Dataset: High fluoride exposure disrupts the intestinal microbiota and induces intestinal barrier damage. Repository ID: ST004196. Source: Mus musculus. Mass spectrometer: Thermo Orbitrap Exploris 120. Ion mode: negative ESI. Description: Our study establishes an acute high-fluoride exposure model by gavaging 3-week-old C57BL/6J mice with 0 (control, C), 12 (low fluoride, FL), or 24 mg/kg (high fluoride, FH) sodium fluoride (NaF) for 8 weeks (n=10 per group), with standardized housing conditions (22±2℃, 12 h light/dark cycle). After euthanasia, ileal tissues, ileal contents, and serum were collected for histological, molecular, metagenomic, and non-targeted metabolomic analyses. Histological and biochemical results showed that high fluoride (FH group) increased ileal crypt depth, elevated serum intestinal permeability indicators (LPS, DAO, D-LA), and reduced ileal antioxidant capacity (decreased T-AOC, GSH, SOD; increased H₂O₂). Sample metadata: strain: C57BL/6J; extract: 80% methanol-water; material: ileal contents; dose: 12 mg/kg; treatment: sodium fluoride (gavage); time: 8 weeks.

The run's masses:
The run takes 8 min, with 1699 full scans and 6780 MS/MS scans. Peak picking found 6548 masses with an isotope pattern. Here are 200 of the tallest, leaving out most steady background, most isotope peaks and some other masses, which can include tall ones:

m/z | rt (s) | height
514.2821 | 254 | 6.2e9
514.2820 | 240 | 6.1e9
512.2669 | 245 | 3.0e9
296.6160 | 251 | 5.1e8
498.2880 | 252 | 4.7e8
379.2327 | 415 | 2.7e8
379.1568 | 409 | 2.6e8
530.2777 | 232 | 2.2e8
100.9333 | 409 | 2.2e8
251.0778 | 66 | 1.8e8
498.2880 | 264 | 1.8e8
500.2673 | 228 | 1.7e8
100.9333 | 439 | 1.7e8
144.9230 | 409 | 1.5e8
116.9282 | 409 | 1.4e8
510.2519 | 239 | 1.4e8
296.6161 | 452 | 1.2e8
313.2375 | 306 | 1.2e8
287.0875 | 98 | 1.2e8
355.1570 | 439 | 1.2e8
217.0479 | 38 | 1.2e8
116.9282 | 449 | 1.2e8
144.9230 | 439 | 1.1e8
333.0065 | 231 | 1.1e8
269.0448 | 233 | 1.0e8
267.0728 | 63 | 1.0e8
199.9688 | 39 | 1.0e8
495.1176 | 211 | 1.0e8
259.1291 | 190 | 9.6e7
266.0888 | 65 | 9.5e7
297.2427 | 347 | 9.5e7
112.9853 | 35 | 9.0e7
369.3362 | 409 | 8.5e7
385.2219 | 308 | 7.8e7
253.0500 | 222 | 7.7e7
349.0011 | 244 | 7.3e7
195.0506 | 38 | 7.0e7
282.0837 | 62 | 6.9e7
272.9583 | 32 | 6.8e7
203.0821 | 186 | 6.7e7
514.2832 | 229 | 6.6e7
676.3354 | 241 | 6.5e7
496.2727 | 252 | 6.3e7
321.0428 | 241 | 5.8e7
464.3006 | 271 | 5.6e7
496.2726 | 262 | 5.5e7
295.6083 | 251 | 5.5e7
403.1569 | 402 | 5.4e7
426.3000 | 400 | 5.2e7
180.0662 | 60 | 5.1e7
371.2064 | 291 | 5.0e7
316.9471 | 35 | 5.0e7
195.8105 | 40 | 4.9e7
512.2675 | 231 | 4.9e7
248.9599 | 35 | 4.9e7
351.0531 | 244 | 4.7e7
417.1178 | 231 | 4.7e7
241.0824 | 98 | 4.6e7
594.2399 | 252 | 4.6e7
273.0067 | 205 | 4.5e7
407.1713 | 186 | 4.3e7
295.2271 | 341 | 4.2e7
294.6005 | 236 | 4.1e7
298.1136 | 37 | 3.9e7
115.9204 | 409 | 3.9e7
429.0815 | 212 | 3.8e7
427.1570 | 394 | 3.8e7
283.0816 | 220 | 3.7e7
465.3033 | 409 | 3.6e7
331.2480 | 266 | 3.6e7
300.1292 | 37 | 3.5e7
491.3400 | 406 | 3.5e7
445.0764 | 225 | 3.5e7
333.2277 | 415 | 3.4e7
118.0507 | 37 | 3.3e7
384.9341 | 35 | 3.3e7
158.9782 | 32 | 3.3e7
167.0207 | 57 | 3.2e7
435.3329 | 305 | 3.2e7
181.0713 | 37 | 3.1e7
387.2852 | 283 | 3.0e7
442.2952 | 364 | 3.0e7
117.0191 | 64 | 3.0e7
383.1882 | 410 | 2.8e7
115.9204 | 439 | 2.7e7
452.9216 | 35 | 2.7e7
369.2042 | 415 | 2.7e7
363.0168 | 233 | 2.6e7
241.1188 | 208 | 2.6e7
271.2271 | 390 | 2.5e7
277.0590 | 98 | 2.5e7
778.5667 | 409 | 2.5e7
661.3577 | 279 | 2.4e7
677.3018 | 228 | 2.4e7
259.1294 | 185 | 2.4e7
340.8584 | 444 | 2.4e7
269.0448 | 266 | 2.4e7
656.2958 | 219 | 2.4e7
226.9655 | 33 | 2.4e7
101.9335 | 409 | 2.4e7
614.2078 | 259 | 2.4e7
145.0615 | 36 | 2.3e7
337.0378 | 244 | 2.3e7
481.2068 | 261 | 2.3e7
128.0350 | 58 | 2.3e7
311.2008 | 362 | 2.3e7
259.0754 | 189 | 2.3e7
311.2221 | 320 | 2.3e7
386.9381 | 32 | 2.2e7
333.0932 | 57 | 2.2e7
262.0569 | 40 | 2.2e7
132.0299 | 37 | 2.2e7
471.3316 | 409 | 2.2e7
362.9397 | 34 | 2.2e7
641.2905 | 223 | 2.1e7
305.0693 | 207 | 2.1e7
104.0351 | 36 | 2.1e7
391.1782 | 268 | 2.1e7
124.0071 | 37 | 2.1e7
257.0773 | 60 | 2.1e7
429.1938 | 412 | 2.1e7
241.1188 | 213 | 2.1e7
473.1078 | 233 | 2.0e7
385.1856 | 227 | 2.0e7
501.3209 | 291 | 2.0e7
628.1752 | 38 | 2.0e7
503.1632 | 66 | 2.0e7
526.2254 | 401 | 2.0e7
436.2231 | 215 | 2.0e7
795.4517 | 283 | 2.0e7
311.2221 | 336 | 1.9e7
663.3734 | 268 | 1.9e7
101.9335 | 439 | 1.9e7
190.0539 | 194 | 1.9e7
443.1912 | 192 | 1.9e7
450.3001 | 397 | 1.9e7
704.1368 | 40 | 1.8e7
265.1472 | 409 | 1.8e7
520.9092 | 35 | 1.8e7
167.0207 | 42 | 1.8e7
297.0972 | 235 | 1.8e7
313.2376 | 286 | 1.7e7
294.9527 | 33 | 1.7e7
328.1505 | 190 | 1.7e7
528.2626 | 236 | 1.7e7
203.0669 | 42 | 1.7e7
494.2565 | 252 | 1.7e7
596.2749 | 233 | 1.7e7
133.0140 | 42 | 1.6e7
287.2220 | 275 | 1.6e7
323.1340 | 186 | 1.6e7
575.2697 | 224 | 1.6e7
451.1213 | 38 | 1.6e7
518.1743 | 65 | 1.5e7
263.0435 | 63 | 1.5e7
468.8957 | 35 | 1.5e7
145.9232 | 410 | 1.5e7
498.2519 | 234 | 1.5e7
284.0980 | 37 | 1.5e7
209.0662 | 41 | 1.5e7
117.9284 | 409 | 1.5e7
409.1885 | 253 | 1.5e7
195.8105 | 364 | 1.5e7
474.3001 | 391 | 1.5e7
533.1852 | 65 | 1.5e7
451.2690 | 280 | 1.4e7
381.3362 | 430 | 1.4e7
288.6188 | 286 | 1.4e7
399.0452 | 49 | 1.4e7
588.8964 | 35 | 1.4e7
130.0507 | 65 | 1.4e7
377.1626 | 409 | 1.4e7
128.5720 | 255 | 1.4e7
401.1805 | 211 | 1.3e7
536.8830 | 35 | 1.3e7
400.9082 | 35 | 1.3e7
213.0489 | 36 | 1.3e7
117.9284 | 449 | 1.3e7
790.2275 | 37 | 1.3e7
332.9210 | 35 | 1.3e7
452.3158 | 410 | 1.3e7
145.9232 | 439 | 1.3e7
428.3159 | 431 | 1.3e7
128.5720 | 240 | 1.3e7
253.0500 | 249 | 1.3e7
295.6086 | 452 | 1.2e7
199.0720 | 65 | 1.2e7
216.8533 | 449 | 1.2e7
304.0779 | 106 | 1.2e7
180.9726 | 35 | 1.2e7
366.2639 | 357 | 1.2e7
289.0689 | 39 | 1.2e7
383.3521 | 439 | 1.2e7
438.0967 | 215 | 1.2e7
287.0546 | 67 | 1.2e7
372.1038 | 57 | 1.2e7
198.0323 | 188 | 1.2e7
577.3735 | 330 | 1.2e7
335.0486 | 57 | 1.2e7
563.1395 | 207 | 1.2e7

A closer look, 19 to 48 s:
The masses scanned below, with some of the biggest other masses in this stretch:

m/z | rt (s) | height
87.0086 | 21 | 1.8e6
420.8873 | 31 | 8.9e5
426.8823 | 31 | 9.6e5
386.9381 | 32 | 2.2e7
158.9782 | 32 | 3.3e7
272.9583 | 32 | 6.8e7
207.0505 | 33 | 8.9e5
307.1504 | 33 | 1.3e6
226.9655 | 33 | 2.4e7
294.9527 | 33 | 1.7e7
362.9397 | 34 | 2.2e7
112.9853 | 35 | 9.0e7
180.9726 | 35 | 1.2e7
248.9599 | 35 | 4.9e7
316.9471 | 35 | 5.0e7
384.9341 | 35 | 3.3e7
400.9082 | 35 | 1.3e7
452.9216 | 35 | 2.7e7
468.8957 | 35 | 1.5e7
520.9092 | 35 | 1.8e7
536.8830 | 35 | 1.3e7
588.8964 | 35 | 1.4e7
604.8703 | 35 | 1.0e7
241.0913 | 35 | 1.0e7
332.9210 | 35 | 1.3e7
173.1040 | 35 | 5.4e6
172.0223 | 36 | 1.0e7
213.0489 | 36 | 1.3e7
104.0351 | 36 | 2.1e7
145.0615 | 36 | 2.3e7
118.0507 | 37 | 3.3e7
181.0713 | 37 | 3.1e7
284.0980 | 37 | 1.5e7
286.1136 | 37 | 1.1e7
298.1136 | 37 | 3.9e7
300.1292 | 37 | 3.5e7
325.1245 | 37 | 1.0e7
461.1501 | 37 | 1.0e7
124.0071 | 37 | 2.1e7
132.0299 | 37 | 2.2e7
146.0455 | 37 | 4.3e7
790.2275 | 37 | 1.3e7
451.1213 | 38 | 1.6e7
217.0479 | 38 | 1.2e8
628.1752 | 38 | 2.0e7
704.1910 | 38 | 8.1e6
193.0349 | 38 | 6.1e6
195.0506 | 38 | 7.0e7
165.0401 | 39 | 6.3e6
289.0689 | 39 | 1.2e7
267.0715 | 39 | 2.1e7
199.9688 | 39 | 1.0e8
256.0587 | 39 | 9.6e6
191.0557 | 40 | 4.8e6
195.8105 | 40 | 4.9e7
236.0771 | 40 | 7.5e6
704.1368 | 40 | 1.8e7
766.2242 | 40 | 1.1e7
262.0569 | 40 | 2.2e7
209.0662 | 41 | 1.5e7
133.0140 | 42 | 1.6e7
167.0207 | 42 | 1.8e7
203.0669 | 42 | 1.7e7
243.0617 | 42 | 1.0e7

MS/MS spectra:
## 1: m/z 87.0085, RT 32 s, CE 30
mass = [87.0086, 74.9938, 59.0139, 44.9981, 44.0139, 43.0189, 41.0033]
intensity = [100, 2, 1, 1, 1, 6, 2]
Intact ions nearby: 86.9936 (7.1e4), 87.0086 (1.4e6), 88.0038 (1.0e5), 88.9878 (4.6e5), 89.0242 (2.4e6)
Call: Ion formula C3H3O3-; adduct and structure open. Confidence 1.00.
Assigned peaks:
  87.0086 C3H3O3- precursor
  59.0139 C2H3O2- (CO lost)
  44.9981 CHO2- (C2H2O lost)
  43.0189 C2H3O- (CO2 lost)
  41.0033 C2HO- (CH2O2 lost)

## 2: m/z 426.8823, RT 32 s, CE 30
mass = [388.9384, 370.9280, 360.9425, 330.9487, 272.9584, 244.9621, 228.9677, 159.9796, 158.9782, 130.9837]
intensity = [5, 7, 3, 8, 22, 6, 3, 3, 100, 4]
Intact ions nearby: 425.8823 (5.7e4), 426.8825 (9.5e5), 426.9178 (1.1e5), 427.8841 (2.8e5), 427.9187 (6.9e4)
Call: Reads as inorganic or metal-containing ion. Confidence 0.65.

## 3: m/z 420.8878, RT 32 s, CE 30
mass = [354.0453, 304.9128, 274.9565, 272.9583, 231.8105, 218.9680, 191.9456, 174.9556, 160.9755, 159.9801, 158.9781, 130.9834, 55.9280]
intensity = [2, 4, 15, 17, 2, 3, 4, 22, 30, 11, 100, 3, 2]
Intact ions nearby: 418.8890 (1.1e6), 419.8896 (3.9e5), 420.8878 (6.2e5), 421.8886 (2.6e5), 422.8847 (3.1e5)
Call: Reads as inorganic or metal-containing ion. Confidence 0.80.

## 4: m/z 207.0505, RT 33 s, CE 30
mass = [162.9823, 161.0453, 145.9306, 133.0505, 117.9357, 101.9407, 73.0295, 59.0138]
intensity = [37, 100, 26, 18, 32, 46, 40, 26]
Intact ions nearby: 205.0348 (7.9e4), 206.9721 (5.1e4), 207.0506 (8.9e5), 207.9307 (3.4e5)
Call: Ion formula C7H11O7-; adduct and structure open. Confidence 1.00.
Assigned peaks:
  161.0453 C6H9O5- (CH2O2 lost)
  133.0505 C5H9O4- (C2H2O3 lost)
  73.0295 C3H5O2-
  59.0138 C2H3O2-

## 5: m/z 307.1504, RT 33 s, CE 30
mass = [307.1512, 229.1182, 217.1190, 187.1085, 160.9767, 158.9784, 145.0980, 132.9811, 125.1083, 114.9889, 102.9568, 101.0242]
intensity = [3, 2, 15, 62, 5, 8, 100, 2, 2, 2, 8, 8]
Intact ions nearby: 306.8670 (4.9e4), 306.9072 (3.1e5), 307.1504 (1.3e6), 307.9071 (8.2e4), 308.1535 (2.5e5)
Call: Ion formula C12H23N2O7-; adduct and structure open. Confidence 1.00. Class: Carboxylic acids and derivatives.
Assigned peaks:
  307.1512 C12H23N2O7- precursor
  217.1190 C9H17N2O4- (C3H6O3 lost)
  187.1085 C8H15N2O3-
  145.0980 C6H13N2O2-
  101.0242 C4H5O3-

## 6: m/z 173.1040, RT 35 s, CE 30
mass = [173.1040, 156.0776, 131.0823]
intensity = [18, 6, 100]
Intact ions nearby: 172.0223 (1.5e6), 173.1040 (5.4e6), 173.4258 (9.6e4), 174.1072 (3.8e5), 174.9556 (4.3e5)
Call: Ion formula C6H13N4O2-; adduct and structure open. Confidence 1.00. Class: Carboxylic acids and derivatives.
Assigned peaks:
  173.1040 C6H13N4O2- precursor
  156.0776 C6H10N3O2- (NH3 lost)
  131.0823 C5H11N2O2- (CH2N2 lost)

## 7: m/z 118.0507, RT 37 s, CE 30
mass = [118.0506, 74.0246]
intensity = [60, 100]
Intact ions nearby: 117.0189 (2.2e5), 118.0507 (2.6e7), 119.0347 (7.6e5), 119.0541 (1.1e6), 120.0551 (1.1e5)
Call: threonine, CC(O)C(N)C(=O)O; C4H9NO3, [M-H]-. No standard was run. Confidence 0.91. Class: Carboxylic acids and derivatives.
Assigned peaks:
  118.0506 C4H8NO3- precursor
  74.0246 C2H4NO2- glycinate
Candidates for C4H9NO3 [M-H]-, with the chance of each:
  threonine, CC(O)C(N)C(=O)O, p=0.91
  something else, p=0.09

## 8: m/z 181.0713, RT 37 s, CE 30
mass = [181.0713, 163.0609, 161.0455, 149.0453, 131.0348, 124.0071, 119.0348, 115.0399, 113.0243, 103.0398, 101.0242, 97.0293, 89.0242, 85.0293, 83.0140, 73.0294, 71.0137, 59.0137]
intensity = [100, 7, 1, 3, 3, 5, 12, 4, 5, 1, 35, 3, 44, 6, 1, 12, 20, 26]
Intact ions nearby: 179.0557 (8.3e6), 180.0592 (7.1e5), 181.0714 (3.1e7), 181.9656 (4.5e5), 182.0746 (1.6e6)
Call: Level 3: C6H14O6 | [M-H]- | Mannitol or isomer | OCC(O)C(O)C(O)C(O)CO.
Assigned peaks:
  181.0713 C6H13O6- precursor
  163.0609 C6H11O5- (H2O lost)
  149.0453 C5H9O5- (CH4O lost)
  131.0348 C5H7O4-
  119.0348 C4H7O4- (C2H6O2 lost)
  115.0399 C5H7O3-
  113.0243 C5H5O3-
  101.0242 C4H5O3-
  97.0293 C5H5O2-
  89.0242 C3H5O3- (C3H8O3 lost)
  85.0293 C4H5O2-
  83.0140 C4H3O2-
  73.0294 C3H5O2-
  71.0137 C3H3O2-
  59.0137 C2H3O2-

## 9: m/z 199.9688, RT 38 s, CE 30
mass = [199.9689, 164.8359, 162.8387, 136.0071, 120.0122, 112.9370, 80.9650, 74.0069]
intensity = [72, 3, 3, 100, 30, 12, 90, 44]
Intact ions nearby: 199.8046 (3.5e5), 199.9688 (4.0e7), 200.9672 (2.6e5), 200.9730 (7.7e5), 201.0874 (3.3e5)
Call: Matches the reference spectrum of Cysteine-S-sulfate. Formula C3H7NO5S2, ion [M-H]-, structure NC(CSS(=O)(=O)O)C(=O)O. Belongs to Carboxylic acids and derivatives.
Assigned peaks:
  199.9689 C3H6NO5S2- precursor
  136.0071 C3H6NO3S- (O2S lost)
  120.0122 C3H6NO2S- (SO3 lost)
  112.9370 HO3S2- (C3H5NO2 lost)
  80.9650 HO3S-
  74.0069 C2H4NS-

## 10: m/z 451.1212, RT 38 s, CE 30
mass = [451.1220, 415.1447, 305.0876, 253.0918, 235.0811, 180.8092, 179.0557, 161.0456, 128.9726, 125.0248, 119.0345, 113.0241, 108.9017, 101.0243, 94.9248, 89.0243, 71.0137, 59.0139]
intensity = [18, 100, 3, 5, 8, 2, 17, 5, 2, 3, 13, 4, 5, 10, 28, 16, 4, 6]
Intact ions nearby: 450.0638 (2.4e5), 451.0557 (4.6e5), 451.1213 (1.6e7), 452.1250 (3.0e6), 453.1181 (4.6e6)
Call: Ion C15H28ClO13-, likely [M+Cl]- of C15H28O13; structure open. A better scan would help confirm this. Confidence 0.89.
Assigned peaks:
  451.1220 C15H28ClO13- precursor
  415.1447 C15H27O13- (HCl lost)
  253.0918 C9H17O8-
  235.0811 C9H15O7-
  179.0557 C6H11O6-
  161.0456 C6H9O5-
  119.0345 C4H7O4-
  101.0243 C4H5O3-
  89.0243 C3H5O3-
  71.0137 C3H3O2-
  59.0139 C2H3O2-

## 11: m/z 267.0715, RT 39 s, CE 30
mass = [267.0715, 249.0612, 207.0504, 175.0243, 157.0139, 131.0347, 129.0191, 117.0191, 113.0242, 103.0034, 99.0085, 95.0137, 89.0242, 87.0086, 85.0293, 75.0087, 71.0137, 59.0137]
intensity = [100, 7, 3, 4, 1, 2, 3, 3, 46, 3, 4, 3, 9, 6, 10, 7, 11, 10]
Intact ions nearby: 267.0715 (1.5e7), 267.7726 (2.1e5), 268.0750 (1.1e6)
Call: Ion formula C9H15O9-; adduct and structure open. Confidence 1.00.
Assigned peaks:
  267.0715 C9H15O9- precursor
  249.0612 C9H13O8- (H2O lost)
  207.0504 C7H11O7- (C2H4O2 lost)
  175.0243 C6H7O6- (C3H8O3 lost)
  131.0347 C5H7O4-
  129.0191 C5H5O4-
  117.0191 C4H5O4-
  113.0242 C5H5O3-
  103.0034 C3H3O4-
  99.0085 C4H3O3-
  95.0137 C5H3O2-
  89.0242 C3H5O3-
  87.0086 C3H3O3-
  85.0293 C4H5O2-
  75.0087 C2H3O3-
  71.0137 C3H3O2-
  59.0137 C2H3O2-

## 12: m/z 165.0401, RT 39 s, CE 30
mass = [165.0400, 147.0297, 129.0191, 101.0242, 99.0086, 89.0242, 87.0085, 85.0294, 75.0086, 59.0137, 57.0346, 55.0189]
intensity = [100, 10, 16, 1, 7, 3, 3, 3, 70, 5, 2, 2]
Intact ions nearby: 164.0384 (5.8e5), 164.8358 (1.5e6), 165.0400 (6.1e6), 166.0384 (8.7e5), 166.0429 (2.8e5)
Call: Ion formula C5H9O6-; adduct and structure open. Confidence 1.00. Class: Organooxygen compounds.
Assigned peaks:
  165.0400 C5H9O6- precursor
  147.0297 C5H7O5- (H2O lost)
  129.0191 C5H5O4- (2 H2O lost)
  99.0086 C4H3O3-
  89.0242 C3H5O3- (C2H4O3 lost)
  87.0085 C3H3O3- (C2H6O3 lost)
  75.0086 C2H3O3- (C3H6O3 lost)
  59.0137 C2H3O2-

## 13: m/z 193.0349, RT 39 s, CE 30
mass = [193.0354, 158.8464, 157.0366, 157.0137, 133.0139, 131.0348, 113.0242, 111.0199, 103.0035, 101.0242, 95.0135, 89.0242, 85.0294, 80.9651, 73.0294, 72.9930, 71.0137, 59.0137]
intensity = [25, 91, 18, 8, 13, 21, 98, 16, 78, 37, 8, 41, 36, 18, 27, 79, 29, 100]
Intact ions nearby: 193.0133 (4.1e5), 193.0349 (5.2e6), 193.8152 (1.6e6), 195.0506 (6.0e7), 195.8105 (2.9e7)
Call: Ion formula C6H9O7-; adduct and structure open. Confidence 1.00. Class: Organooxygen compounds.
Assigned peaks:
  193.0354 C6H9O7- precursor
  157.0137 C6H5O5- (2 H2O lost)
  133.0139 C4H5O5- (C2H4O2 lost)
  131.0348 C5H7O4- (CH2O3 lost)
  113.0242 C5H5O3- (CH4O4 lost)
  103.0035 C3H3O4- (C3H6O3 lost)
  101.0242 C4H5O3- (C2H4O4 lost)
  95.0135 C5H3O2-
  89.0242 C3H5O3-
  85.0294 C4H5O2-
  73.0294 C3H5O2-
  72.9930 C2HO3-
  71.0137 C3H3O2-
  59.0137 C2H3O2-

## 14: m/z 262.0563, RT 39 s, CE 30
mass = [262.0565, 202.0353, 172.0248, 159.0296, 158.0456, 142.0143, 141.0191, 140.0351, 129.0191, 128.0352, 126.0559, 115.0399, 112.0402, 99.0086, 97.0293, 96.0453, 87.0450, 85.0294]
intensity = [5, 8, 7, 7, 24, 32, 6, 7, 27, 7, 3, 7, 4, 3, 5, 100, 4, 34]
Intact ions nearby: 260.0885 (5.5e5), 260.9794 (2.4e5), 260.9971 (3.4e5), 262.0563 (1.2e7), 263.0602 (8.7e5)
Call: Ion formula C9H12NO8-; adduct and structure open. Confidence 0.99.
Assigned peaks:
  262.0565 C9H12NO8- precursor
  202.0353 C7H8NO6- (C2H4O2 lost)
  172.0248 C6H6NO5- (C3H6O3 lost)
  159.0296 C6H7O5-
  158.0456 C6H8NO4-
  142.0143 C5H4NO4-
  141.0191 C6H5O4-
  140.0351 C6H6NO3-
  129.0191 C5H5O4-
  128.0352 C5H6NO3-
  115.0399 C5H7O3-
  112.0402 C5H6NO2-
  97.0293 C5H5O2-
  96.0453 C5H6NO-
  85.0294 C4H5O2-

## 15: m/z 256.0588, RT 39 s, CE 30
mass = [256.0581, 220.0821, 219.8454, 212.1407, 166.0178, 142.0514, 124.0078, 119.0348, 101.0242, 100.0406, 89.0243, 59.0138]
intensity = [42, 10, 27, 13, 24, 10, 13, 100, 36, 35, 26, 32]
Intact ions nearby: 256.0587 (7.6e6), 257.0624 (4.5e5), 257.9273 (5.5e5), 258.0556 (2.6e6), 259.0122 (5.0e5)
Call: [M+Cl]- of C8H15NO6. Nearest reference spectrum N-acetylglucosamine, OCC1OC(O)C(N=C(C)O)C(O)C1O; the fit is partial, so an isomer is as likely. Alternative with the same formula: N-Acetyl-D-Mannosamine (CC(=O)NC(C=O)C(O)C(O)C(O)CO).
Assigned peaks:
  256.0581 C8H15ClNO6- precursor
  220.0821 C8H14NO6- (HCl lost)
  142.0514 C6H8NO3-
  119.0348 C4H7O4-
  101.0242 C4H5O3-
  100.0406 C4H6NO2-
  89.0243 C3H5O3-
  59.0138 C2H3O2-

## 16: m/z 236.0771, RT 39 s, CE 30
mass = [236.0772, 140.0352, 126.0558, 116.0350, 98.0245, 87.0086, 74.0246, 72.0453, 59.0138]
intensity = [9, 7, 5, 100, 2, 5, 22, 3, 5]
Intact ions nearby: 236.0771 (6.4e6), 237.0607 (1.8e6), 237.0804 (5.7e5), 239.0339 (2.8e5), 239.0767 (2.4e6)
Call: Ion formula C8H14NO7-; adduct and structure open. Confidence 0.99. Class: Carboxylic acids and derivatives.
Assigned peaks:
  236.0772 C8H14NO7- precursor
  140.0352 C6H6NO3-
  126.0558 C6H8NO2-
  116.0350 C4H6NO3-
  87.0086 C3H3O3-
  74.0246 C2H4NO2-
  59.0138 C2H3O2-

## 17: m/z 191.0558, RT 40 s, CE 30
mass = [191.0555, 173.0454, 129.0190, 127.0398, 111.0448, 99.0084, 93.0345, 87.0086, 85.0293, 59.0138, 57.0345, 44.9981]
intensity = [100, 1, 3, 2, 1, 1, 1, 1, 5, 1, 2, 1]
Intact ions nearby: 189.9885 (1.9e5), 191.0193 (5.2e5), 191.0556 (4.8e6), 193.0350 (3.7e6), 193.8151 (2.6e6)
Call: Ion formula C7H11O6-; adduct and structure open. Confidence 1.00.
Assigned peaks:
  191.0555 C7H11O6- precursor
  173.0454 C7H9O5- (H2O lost)
  129.0190 C5H5O4- (C2H6O2 lost)
  127.0398 C6H7O3- (CH2O2 + H2O lost)
  111.0448 C6H7O2- (CH4O4 lost)
  99.0084 C4H3O3- (C3H8O3 lost)
  93.0345 C6H5O-
  87.0086 C3H3O3-
  85.0293 C4H5O2-
  59.0138 C2H3O2-
  57.0345 C3H5O-
  44.9981 CHO2-

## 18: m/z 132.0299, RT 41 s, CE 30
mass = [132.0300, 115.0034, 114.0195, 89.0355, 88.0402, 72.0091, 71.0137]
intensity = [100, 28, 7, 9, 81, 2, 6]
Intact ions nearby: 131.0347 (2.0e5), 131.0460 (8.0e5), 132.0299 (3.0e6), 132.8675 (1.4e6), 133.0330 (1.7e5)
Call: Aspartic acid, NC(CC(=O)O)C(=O)O; C4H7NO4, [M-H]-. No standard was run. Confidence 0.97.
Assigned peaks:
  132.0300 C4H6NO4- precursor
  115.0034 C4H3O4- (NH3 lost)
  114.0195 C4H4NO3- (H2O lost)
  88.0402 C3H6NO2- (CO2 lost)
  71.0137 C3H3O2- (CH3NO2 lost)
Candidates for C4H7NO4 [M-H]-, with the chance of each:
  Aspartic acid, NC(CC(=O)O)C(=O)O, p=0.97
  something else, p=0.03

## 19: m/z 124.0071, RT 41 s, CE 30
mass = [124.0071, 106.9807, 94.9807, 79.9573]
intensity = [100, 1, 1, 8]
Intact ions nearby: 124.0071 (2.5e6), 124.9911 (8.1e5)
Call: Taurine, NCCS(=O)(=O)O; C2H7NO3S, [M-H]-. No standard was run. Confidence 0.92. Class: Organic sulfonic acids and derivatives.
Assigned peaks:
  124.0071 C2H6NO3S- precursor
  106.9807 C2H3O3S- (NH3 lost)
  94.9807 CH3O3S- (CH3N lost)
Candidates for C2H7NO3S [M-H]-, with the chance of each:
  Taurine, NCCS(=O)(=O)O, p=0.92
  something else, p=0.08

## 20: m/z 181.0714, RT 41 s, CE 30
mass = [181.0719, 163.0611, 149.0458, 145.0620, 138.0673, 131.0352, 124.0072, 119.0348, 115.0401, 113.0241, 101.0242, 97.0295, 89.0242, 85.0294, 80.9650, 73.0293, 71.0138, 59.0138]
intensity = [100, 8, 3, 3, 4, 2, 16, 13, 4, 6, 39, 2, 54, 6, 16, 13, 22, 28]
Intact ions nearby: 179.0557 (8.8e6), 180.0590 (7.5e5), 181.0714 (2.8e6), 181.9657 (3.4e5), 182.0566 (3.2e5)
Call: C6H14O6, [M-H]-: Mannitol or an isomer (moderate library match). OCC(O)C(O)C(O)C(O)CO.
Assigned peaks:
  181.0719 C6H13O6- precursor
  163.0611 C6H11O5- (H2O lost)
  149.0458 C5H9O5- (CH4O lost)
  131.0352 C5H7O4-
  119.0348 C4H7O4- (C2H6O2 lost)
  115.0401 C5H7O3-
  113.0241 C5H5O3-
  101.0242 C4H5O3-
  97.0295 C5H5O2-
  89.0242 C3H5O3- (C3H8O3 lost)
  85.0294 C4H5O2-
  73.0293 C3H5O2-
  71.0138 C3H3O2-
  59.0138 C2H3O2-

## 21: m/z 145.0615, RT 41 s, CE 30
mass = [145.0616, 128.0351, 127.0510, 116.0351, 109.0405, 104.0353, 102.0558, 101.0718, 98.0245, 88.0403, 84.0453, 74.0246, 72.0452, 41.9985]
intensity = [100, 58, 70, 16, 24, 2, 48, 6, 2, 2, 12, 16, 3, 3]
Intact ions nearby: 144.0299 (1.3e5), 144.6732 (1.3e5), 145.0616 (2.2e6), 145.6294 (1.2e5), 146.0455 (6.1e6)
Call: C5H10N2O3, seen as [M-H]-. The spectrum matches Glutamine, O=C(O)C(N)CCC(N)=O (MSI level 2).
Assigned peaks:
  145.0616 C5H9N2O3- precursor
  128.0351 C5H6NO3- (NH3 lost)
  127.0510 C5H7N2O2- (H2O lost)
  116.0351 C4H6NO3- (CH3N lost)
  109.0405 C5H5N2O- (2 H2O lost)
  102.0558 C4H8NO2- (HNCO lost)
  101.0718 C4H9N2O- (CO2 lost)
  98.0245 C4H4NO2- (CH5NO lost)
  84.0453 C4H6NO- (CH3NO2 lost)
  74.0246 C2H4NO2- glycinate
  72.0452 C3H6NO- (C2H3NO2 lost)

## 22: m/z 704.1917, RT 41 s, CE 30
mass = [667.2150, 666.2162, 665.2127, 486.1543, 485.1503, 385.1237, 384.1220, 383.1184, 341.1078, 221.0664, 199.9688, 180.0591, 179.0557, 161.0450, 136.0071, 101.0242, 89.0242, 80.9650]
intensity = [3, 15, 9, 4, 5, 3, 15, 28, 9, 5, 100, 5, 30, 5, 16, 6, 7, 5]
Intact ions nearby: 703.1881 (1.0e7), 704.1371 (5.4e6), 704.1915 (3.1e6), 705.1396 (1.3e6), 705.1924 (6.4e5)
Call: Small ions: 101.0242 C4H5O3-, 89.0242 C3H5O3-. Formula: undetermined. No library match. The spectrum may be mixed.

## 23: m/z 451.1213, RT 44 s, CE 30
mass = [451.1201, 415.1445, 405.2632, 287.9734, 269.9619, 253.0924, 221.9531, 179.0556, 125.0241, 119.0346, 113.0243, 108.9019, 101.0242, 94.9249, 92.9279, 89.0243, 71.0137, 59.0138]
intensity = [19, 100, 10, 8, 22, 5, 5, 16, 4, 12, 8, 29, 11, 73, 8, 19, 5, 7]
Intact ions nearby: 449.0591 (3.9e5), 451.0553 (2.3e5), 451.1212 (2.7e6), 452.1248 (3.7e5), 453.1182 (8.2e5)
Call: Ion C15H28ClO13-, likely [M+Cl]- of C15H28O13; structure open. Confidence 0.94.
Assigned peaks:
  451.1201 C15H28ClO13- precursor
  415.1445 C15H27O13- (HCl lost)
  253.0924 C9H17O8-
  179.0556 C6H11O6-
  125.0241 C6H5O3-
  119.0346 C4H7O4-
  113.0243 C5H5O3-
  101.0242 C4H5O3-
  89.0243 C3H5O3-
  71.0137 C3H3O2-
  59.0138 C2H3O2-

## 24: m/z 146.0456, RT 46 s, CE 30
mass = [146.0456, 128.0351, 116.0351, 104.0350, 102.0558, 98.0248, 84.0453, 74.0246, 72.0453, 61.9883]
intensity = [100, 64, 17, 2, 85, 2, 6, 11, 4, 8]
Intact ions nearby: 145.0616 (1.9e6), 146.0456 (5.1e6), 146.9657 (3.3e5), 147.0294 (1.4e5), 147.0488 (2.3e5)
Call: Ion formula C5H8NO4-; adduct and structure open. Confidence 1.00. Class: Carboxylic acids and derivatives.
Assigned peaks:
  146.0456 C5H8NO4- precursor
  128.0351 C5H6NO3- (H2O lost)
  116.0351 C4H6NO3- (CH2O lost)
  102.0558 C4H8NO2- (CO2 lost)
  84.0453 C4H6NO- (CH2O3 lost)
  74.0246 C2H4NO2- (C3H4O2 lost)
  72.0453 C3H6NO- (C2H2O3 lost)

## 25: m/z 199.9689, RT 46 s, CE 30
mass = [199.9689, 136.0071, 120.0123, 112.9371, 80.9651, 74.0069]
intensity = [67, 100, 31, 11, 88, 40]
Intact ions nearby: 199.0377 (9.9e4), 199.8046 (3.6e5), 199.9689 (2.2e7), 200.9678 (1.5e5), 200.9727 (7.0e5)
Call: Level 2: Cysteine-S-sulfate | C3H7NO5S2 | [M-H]- | NC(CSS(=O)(=O)O)C(=O)O. Belongs to Organic acids and derivatives > Carboxylic acids and derivatives.
Assigned peaks:
  199.9689 C3H6NO5S2- precursor
  136.0071 C3H6NO3S- (O2S lost)
  120.0123 C3H6NO2S- (SO3 lost)
  112.9371 HO3S2- (C3H5NO2 lost)
  80.9651 HO3S-
  74.0069 C2H4NS-

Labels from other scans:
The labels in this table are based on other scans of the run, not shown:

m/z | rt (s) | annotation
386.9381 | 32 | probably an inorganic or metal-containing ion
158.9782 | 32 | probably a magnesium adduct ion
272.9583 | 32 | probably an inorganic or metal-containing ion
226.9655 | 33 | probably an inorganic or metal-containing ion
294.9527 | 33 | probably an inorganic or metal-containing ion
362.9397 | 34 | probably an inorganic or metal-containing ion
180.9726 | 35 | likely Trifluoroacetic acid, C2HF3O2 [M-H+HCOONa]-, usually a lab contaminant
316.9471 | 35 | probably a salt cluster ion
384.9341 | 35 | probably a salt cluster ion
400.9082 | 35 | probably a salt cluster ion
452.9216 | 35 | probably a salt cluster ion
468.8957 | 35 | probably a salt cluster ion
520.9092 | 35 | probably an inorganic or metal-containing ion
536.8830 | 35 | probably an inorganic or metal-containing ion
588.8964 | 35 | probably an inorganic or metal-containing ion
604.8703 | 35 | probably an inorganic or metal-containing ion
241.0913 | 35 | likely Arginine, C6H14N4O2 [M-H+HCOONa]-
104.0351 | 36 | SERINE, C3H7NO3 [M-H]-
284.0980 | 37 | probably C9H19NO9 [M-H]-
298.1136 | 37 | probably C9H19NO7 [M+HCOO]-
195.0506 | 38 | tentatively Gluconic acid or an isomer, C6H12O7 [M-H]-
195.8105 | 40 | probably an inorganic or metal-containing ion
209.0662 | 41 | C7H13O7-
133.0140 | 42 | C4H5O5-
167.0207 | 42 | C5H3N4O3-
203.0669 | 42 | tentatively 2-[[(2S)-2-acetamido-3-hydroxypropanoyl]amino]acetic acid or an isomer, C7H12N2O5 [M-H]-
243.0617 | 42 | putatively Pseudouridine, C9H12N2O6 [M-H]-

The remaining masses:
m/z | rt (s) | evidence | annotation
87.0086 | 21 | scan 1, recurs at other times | C3H3O3- (perhaps background, or a peak's tail)
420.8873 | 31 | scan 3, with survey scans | probably an isotope peak of 418.8884
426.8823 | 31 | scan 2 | probably an inorganic or metal-containing ion
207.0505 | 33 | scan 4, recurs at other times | C7H11O7- (perhaps background, or a peak's tail)
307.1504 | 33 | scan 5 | C12H23N2O7-
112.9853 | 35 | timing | probably [M-H]- of the molecule that gives 180.9726 (likely Trifluoroacetic acid), usually a lab contaminant
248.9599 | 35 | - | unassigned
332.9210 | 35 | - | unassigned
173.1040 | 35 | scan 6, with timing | probably [M-H]- of the molecule that gives 241.0913 (likely Arginine)
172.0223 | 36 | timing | probably [M-H+HCOONa]- of the molecule that gives 104.0351 (SERINE)
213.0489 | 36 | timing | probably [M-H+HCOONa]- of the molecule that gives 145.0615 (putatively Glutamine)
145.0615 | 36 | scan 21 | putatively Glutamine, C5H10N2O3 [M-H]-
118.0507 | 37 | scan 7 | threonine, C4H9NO3 [M-H]-
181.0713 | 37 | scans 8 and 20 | tentatively Mannitol or an isomer, C6H14O6 [M-H]-
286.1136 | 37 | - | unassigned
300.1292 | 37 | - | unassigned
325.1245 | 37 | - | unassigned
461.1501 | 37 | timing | probably [M+HCOO]- of the molecule that gives 451.1213 (C15H28O13)
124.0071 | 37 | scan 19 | Taurine, C2H7NO3S [M-H]-
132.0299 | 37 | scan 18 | Aspartic acid, C4H7NO4 [M-H]-
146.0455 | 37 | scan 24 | C5H8NO4-
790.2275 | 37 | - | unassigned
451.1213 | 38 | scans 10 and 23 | probably C15H28O13 [M+Cl]-
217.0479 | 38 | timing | probably [M+Cl]- of the molecule that gives 181.0713 (tentatively Mannitol or an isomer)
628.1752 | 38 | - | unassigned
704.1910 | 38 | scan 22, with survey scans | probably an isotope peak of 701.1896
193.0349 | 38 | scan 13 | C6H9O7-
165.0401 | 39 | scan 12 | C5H9O6-
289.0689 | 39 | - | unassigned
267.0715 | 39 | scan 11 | C9H15O9-
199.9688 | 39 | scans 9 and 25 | putatively Cysteine-S-sulfate, C3H7NO5S2 [M-H]-
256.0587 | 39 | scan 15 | tentatively N-acetylglucosamine or an isomer, C8H15NO6 [M+Cl]-
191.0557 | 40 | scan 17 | C7H11O6-
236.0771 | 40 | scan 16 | C8H14NO7-
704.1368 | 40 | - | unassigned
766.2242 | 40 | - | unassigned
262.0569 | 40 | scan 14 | C9H12NO8-

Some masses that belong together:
- At 35 s, 2 masses probably come from one molecule, likely Trifluoroacetic acid (C2HF3O2), usually a lab contaminant: 180.9726 [M-H+HCOONa]- and 112.9853 [M-H]-.
- At 35 s, 2 masses probably come from one molecule, likely Arginine (C6H14N4O2): 241.0913 [M-H+HCOONa]- and 173.1040 [M-H]-.
- At 36 s, 2 masses probably come from one molecule, putatively Glutamine (C5H10N2O3): 145.0615 [M-H]- and 213.0489 [M-H+HCOONa]-.
- At 36 s, 2 masses probably come from one molecule, SERINE (C3H7NO3): 104.0351 [M-H]- and 172.0223 [M-H+HCOONa]-.
- At 37 s, 2 masses probably come from one molecule, tentatively Mannitol or an isomer (C6H14O6): 181.0713 [M-H]- and 217.0479 [M+Cl]-.
- At 38 s, 2 masses probably come from one molecule, C15H28O13: 451.1213 [M+Cl]- and 461.1501 [M+HCOO]-.